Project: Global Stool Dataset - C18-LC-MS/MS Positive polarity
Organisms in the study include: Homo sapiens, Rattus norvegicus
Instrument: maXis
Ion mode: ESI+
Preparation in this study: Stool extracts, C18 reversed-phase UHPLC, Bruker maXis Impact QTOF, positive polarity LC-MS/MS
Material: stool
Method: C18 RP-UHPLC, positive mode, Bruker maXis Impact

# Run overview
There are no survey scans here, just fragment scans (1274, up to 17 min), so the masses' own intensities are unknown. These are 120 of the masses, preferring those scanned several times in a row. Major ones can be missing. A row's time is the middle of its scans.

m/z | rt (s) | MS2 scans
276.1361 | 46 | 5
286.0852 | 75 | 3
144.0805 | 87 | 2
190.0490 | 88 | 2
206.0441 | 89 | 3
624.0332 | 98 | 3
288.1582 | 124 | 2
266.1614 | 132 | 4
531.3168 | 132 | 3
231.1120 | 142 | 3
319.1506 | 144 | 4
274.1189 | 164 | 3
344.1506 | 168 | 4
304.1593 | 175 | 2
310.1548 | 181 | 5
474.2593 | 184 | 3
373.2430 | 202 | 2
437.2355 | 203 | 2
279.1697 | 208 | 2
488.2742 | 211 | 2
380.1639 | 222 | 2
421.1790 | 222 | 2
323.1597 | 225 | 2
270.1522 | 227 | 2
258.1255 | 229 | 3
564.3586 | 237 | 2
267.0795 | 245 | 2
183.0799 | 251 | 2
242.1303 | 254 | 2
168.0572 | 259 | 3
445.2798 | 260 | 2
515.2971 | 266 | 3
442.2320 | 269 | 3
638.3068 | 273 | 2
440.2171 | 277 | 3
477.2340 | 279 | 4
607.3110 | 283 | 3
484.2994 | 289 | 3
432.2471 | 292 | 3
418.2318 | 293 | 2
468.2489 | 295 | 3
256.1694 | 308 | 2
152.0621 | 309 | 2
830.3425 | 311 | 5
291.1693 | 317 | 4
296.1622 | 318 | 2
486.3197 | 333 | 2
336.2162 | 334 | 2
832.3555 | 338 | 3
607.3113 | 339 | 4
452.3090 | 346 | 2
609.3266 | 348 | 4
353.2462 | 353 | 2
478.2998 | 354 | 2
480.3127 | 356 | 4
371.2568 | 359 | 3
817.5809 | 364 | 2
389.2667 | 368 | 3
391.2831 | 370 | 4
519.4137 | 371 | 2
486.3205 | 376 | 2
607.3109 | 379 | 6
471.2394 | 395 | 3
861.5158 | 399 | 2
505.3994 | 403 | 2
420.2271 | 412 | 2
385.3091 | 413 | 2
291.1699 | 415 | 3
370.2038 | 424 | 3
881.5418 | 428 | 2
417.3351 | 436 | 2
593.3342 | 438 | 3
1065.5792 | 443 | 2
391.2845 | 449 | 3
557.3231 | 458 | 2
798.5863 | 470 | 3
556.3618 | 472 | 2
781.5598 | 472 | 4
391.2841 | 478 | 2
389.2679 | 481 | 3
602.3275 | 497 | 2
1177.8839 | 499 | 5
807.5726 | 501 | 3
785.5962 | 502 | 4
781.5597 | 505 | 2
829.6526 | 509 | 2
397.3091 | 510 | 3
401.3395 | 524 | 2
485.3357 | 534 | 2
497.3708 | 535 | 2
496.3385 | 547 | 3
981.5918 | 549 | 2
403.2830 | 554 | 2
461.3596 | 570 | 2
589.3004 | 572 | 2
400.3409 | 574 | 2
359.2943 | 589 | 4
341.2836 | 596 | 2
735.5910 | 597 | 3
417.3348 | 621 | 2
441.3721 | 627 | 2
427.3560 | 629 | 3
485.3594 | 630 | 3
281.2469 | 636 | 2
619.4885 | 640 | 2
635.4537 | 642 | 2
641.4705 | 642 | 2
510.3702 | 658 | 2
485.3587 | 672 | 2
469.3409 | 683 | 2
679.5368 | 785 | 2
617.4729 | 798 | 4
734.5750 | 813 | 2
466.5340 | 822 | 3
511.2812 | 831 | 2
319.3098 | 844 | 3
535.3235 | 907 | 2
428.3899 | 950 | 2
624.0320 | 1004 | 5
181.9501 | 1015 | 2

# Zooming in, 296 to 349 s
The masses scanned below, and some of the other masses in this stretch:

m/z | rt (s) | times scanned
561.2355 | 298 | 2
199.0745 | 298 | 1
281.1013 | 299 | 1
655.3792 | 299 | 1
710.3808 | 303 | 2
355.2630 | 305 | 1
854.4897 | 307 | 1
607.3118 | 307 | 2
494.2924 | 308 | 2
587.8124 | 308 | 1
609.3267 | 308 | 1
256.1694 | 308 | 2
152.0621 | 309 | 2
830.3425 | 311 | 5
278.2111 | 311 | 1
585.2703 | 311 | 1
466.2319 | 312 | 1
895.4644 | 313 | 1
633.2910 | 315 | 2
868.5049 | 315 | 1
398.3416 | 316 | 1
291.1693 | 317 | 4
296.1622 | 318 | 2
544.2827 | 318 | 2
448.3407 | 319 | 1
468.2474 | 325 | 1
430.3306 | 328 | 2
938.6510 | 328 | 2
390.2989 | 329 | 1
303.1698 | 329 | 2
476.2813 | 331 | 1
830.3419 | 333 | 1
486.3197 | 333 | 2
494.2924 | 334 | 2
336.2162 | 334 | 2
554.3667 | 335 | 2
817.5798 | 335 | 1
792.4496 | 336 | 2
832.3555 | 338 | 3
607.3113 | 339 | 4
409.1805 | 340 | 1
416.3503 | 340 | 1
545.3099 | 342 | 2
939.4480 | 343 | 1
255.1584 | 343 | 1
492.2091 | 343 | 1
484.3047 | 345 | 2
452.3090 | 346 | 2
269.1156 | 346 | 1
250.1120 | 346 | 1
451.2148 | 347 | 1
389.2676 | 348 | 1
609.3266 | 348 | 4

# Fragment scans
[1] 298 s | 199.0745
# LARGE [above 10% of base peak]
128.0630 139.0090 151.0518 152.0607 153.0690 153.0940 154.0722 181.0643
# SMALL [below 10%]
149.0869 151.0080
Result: Likely formula C13H10O2 ([M+H]+, ion C13H11O2+). Estimated probability 0.80.
Chance of each structure for C13H10O2 [M+H]+:
  4-phenylbenzoic-acid, O=C(O)c1ccc(-c2ccccc2)cc1 (6%)
  O=C1c2ccccc2C2=CC=CCC12O (in silico) (4%)
  other (90%)
Annotated peaks:
  152.0607: C12H8+•
  153.0690: C12H9+ (CH2O2 lost)
  181.0643: C13H9O+ (H2O lost)

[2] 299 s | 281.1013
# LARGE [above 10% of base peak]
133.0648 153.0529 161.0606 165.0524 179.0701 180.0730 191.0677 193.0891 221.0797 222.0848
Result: Precursor loses C2H4O2 to 221.0797.

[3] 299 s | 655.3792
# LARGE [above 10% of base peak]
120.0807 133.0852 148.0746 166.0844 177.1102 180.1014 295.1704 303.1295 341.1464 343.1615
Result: Fragments with one fitting formula: 120.0807 C8H10N+. Possible markers: 120.0807 (phenylalanine immonium).

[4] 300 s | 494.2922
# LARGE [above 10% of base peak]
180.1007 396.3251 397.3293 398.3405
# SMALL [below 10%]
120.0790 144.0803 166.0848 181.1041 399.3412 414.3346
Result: Tentative composition C27H44NO5S+. Estimated probability 0.80.
Annotated peaks:
  144.0803: C10H10N+
  166.0848: C9H12NO2+
  180.1007: C10H14NO2+
  396.3251: C27H42NO+ (H2O4S lost)
  398.3405: C27H44NO+ (O4S lost)
  414.3346: C27H44NO2+ (SO3 lost)

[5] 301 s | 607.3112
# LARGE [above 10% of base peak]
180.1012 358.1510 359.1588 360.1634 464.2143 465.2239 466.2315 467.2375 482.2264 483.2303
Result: Likely formula C33H42N4O7 ([M+H]+, ion C33H43N4O7+). Estimated probability 0.90. Likely class: Tetrapyrroles and derivatives.
Annotated peaks:
  180.1012: C10H14NO2+
  358.1510: C19H22N2O5+•
  359.1588: C19H23N2O5+
  464.2143: C26H30N3O5+
  465.2239: C28H33O6+
  466.2315: C26H32N3O5+
  467.2375: C26H33N3O5+•
  482.2264: C26H32N3O6+

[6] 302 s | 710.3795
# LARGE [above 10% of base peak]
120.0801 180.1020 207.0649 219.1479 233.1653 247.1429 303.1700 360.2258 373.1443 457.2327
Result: Fragments with one fitting formula: 120.0801 C8H10N+. Possible markers: 120.0801 (phenylalanine immonium).

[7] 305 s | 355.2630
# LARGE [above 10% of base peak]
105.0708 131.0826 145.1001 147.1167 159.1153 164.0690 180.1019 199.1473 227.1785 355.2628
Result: Ion formula C24H35O2+; adduct and structure open. May be an in-source fragment.

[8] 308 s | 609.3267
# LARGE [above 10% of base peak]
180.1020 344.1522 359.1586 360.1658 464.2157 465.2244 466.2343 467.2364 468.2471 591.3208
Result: Likely formula C33H44N4O7 ([M+H]+, ion C33H45N4O7+). Estimated probability 0.91. Likely class: Tetrapyrroles and derivatives. This scan alone may not settle the call.
Annotated peaks:
  180.1020: C10H14NO2+
  344.1522: C22H20N2O2+•
  359.1586: C19H23N2O5+
  360.1658: C19H24N2O5+•
  464.2157: C26H30N3O5+
  465.2244: C28H33O6+
  468.2471: C26H34N3O5+

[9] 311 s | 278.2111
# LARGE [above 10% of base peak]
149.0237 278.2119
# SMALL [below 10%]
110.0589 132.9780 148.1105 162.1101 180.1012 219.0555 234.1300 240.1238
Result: Likely formula C17H27NO2 ([M+H]+, ion C17H28NO2+).

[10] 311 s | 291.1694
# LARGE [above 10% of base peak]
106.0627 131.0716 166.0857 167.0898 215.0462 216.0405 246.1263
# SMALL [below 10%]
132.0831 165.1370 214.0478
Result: Likely formula C16H22N2O3 ([M+H]+, ion C16H23N2O3+). Estimated probability 0.72.
Annotated peaks:
  131.0716: C9H9N+•
  165.1370: C10H17N2+
  166.0857: C9H12NO2+

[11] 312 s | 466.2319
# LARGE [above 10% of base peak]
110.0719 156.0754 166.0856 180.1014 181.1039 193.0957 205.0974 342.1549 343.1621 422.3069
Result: Fragments with one fitting formula: 156.0754 C6H10N3O2+.

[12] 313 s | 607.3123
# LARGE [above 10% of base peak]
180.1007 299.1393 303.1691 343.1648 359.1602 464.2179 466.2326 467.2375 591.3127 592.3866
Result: Tentative composition C33H43N4O7+. Estimated probability 0.54.
Annotated peaks:
  180.1007: C10H14NO2+
  299.1393: C17H19N2O3+
  303.1691: C17H23N2O3+
  343.1648: C19H23N2O4+
  359.1602: C19H23N2O5+
  466.2326: C26H32N3O5+
  467.2375: C26H33N3O5+•

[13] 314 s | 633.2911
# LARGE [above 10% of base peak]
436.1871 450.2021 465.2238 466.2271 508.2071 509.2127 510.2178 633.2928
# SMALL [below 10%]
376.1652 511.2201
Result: Tentative composition C34H41N4O8+. Estimated probability 0.59.
Annotated peaks:
  376.1652: C22H22N3O3+
  509.2127: C29H33O8+
  633.2928: C34H41N4O8+ precursor

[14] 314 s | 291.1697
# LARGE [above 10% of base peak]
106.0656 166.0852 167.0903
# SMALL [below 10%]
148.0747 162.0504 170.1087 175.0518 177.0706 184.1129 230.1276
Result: Tentative composition C16H23N2O3+. Estimated probability 0.64.
Chance of each structure for C16H22N2O3 [M+H]+:
  3-[N-(cyclohexylcarbamoyl)anilino]propanoic acid, O=C(O)CCN(C(=O)NC1CCCCC1)c1ccccc1 (7%)
  3-[N-(cyclopentylmethylcarbamoyl)anilino]propanoic acid, O=C(O)CCN(C(=O)NCC1CCCC1)c1ccccc1 (4%)
  other (89%)
Annotated peaks:
  106.0656: C7H8N+
  148.0747: C9H10NO+
  166.0852: C9H12NO2+

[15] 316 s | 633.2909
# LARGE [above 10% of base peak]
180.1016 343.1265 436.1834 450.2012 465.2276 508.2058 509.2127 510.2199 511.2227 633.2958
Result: Tentative composition C34H41N4O8+. Estimated probability 0.59.
Annotated peaks:
  180.1016: C10H14NO2+
  343.1265: C18H19N2O5+
  436.1834: C24H26N3O5+
  450.2012: C25H28N3O5+
  508.2058: C27H30N3O7+
  509.2127: C29H33O8+
  510.2199: C27H32N3O7+
  633.2958: C34H41N4O8+ precursor

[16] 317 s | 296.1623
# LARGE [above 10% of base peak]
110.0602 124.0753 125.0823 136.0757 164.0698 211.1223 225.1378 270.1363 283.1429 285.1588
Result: Fragments with one fitting formula: 136.0757 C8H10NO+, 110.0602 C6H8NO+. Possible markers: 136.0757 (tyrosine immonium).

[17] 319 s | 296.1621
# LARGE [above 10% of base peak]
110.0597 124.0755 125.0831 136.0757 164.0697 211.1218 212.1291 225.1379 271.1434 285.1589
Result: Fragments with one fitting formula: 136.0757 C8H10NO+, 124.0755 C7H10NO+. Possible markers: 136.0757 (tyrosine immonium).

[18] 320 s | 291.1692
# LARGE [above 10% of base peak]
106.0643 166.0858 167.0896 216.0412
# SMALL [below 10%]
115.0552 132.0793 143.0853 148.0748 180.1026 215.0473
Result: Likely formula C16H22N2O3 ([M+H]+, ion C16H23N2O3+). Estimated probability 0.79.
Annotated peaks:
  106.0643: C7H8N+
  132.0793: C9H10N+
  143.0853: C11H11+
  148.0748: C9H10NO+
  166.0858: C9H12NO2+

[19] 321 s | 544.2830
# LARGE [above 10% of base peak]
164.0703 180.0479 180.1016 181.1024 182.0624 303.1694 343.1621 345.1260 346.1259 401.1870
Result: No confident match or formula.

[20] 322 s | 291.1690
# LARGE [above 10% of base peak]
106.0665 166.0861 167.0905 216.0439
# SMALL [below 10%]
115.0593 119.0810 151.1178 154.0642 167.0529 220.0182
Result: Likely formula C16H22N2O3 ([M+H]+, ion C16H23N2O3+). Estimated probability 0.84.
Annotated peaks:
  119.0810: C4H11N2O2+
  154.0642: C11H8N+
  166.0861: C9H12NO2+

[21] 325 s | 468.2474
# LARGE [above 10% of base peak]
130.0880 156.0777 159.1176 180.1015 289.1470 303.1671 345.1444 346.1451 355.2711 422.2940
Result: Unassigned.

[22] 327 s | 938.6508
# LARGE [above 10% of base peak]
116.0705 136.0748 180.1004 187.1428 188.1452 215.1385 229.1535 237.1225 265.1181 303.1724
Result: Fragments with one fitting formula: 116.0705 C5H10NO2+.

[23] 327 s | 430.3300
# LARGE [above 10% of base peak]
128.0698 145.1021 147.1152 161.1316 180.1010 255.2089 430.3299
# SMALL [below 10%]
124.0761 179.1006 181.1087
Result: Tentative composition C27H44NO3+.

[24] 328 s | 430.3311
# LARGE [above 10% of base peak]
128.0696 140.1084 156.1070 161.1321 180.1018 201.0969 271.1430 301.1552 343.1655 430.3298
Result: Tentative composition C27H44NO3+.

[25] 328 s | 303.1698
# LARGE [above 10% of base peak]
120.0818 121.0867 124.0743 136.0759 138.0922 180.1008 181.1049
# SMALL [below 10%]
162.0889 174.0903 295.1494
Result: Tentative composition C17H23N2O3+. Estimated probability 0.54.
Annotated peaks:
  124.0743: C7H10NO+
  136.0759: C8H10NO+
  174.0903: C11H12NO+
  180.1008: C10H14NO2+

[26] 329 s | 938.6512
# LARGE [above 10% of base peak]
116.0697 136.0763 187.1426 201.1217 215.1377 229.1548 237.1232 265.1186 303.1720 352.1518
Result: Fragments with one fitting formula: 116.0697 C5H10NO2+.

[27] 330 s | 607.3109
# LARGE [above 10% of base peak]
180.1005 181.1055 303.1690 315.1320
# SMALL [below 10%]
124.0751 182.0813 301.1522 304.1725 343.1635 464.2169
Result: Likely formula C33H42N4O7 ([M+H]+, ion C33H43N4O7+). Estimated probability 0.71. Likely class: Tetrapyrroles and derivatives.
Annotated peaks:
  124.0751: C7H10NO+
  180.1005: C10H14NO2+
  182.0813: C9H12NO3+
  301.1522: C17H21N2O3+
  303.1690: C17H23N2O3+
  315.1320: C17H19N2O4+
  343.1635: C19H23N2O4+
  464.2169: C26H30N3O5+

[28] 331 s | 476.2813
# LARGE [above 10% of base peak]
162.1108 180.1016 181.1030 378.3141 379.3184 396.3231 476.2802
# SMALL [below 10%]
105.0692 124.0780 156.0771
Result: Tentative composition C27H42NO4S+. Estimated probability 0.54.
Annotated peaks:
  105.0692: C8H9+
  162.1108: C7H16NO3+
  180.1016: C10H14NO2+
  181.1030: C11H17S+
  378.3141: C27H40N+ (H2O4S lost)
  396.3231: C27H42NO+ (SO3 lost)
  476.2802: C27H42NO4S+ precursor

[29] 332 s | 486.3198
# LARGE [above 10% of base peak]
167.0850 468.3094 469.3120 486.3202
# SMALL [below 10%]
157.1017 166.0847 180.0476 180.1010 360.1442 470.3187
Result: Tentative composition C29H44NO5+. Estimated probability 0.80.
Annotated peaks:
  166.0847: C9H12NO2+
  167.0850: C13H11+
  180.1010: C10H14NO2+
  468.3094: C29H42NO4+ (H2O lost)
  486.3202: C29H44NO5+ precursor

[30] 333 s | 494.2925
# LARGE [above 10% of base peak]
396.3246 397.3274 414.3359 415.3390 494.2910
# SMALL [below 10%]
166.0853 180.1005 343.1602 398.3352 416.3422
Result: Likely formula C27H43NO5S ([M+H]+, ion C27H44NO5S+). Estimated probability 0.81.
Annotated peaks:
  180.1005: C10H14NO2+
  396.3246: C27H42NO+ (H2O4S lost)
  414.3359: C27H44NO2+ (SO3 lost)
  494.2910: C27H44NO5S+ precursor

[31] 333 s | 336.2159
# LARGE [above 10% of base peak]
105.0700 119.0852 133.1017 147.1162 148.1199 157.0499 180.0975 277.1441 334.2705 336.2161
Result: Tentative composition C19H30NO4+.

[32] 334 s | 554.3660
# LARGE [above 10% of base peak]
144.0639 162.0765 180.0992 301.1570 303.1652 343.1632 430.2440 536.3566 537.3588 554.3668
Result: Likely formula C30H51NO8 ([M+H]+, ion C30H52NO8+). This scan alone may not settle the call. Estimated probability 0.72.
Chance of each structure for C30H51NO8 [M+H]+:
  CC(CCC(=O)O)C1CCC2C3C(OC4OC(CO)C(O)C(O)C4N)CC4CC(O)CCC4(C)C3CCC12C (in silico) (12%)
  other (88%)
Annotated peaks:
  144.0639: C6H10NO3+
  301.1570: C22H21O+
  343.1632: C16H25NO7+•
  430.2440: C21H36NO8+
  536.3566: C30H50NO7+ (H2O lost)
  554.3668: C30H52NO8+ precursor

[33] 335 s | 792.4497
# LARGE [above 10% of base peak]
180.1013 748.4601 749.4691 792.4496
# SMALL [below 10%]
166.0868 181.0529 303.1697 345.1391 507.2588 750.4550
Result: Precursor loses CO2 to 748.4601.

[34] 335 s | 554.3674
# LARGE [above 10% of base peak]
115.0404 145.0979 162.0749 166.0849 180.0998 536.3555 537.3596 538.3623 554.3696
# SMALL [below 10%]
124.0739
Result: Likely formula C30H51NO8 ([M+H]+, ion C30H52NO8+). This scan alone may not settle the call. Estimated probability 0.89.
Chance of each structure for C30H51NO8 [M+H]+:
  CC(CCC(=O)O)C1CCC2C3C(OC4OC(CO)C(O)C(O)C4N)CC4CC(O)CCC4(C)C3CCC12C (in silico) (14%)
  other (86%)
Annotated peaks:
  115.0404: C8H5N+•
  162.0749: C6H12NO4+
  166.0849: C9H12NO2+
  536.3555: C30H50NO7+ (H2O lost)
  554.3696: C30H52NO8+ precursor

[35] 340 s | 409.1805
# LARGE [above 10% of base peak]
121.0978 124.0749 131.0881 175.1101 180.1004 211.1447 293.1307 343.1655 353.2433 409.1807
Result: Unknown.

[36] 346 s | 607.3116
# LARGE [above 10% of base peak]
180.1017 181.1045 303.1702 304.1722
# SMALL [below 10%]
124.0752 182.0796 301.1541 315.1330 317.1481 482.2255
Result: Likely formula C33H42N4O7 ([M+H]+, ion C33H43N4O7+). Estimated probability 0.89. Likely class: Tetrapyrroles and derivatives.
Annotated peaks:
  124.0752: C7H10NO+
  180.1017: C10H14NO2+
  182.0796: C9H12NO3+
  303.1702: C17H23N2O3+

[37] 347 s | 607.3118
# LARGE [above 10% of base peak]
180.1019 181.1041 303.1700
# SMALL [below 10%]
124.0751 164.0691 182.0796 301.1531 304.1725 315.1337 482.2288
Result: Tentative composition C33H43N4O7+. Estimated probability 0.82. Likely class: Tetrapyrroles and derivatives.
Annotated peaks:
  124.0751: C7H10NO+
  180.1019: C10H14NO2+
  301.1531: C17H21N2O3+
  303.1700: C17H23N2O3+

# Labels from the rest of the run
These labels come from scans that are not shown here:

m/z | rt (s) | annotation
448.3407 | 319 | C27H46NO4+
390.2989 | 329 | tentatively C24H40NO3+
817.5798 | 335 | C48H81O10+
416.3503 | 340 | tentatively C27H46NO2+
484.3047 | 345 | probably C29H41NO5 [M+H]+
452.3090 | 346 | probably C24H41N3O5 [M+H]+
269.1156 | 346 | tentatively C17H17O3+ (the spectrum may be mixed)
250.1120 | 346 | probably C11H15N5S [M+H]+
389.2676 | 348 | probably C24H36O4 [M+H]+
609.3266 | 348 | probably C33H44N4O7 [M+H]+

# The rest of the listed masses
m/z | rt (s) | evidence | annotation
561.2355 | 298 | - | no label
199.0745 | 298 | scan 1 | probably C13H10O2 [M+H]+
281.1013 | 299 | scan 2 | no label
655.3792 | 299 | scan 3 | no label
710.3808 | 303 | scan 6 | no label
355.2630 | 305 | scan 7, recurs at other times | probably C24H35O2+ (perhaps background, or a peak's tail)
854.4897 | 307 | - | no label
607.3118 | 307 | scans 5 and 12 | probably C33H42N4O7 [M+H]+
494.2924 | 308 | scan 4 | tentatively C27H44NO5S+
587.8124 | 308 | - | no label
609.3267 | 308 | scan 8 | probably C33H44N4O7 [M+H]+
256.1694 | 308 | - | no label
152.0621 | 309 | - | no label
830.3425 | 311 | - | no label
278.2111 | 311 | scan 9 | probably C17H27NO2 [M+H]+
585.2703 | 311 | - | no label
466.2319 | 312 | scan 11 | no label
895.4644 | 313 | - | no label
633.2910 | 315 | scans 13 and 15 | tentatively C34H41N4O8+
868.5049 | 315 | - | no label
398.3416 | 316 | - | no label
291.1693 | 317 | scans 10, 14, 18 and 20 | probably C16H22N2O3 [M+H]+
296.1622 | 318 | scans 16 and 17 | no label
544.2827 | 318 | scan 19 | no label
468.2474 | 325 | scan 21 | no label
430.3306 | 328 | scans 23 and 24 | tentatively C27H44NO3+
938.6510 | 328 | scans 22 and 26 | no label
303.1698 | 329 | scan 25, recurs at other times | tentatively C17H23N2O3+ (perhaps background, or a peak's tail)
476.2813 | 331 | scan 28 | tentatively C27H42NO4S+
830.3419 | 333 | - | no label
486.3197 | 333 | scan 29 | tentatively C29H44NO5+
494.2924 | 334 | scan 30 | probably C27H43NO5S [M+H]+
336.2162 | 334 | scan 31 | tentatively C19H30NO4+
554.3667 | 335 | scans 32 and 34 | probably C30H51NO8 [M+H]+
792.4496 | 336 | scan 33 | no label
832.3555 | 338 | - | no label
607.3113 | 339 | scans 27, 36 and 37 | probably C33H42N4O7 [M+H]+
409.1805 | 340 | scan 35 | no label
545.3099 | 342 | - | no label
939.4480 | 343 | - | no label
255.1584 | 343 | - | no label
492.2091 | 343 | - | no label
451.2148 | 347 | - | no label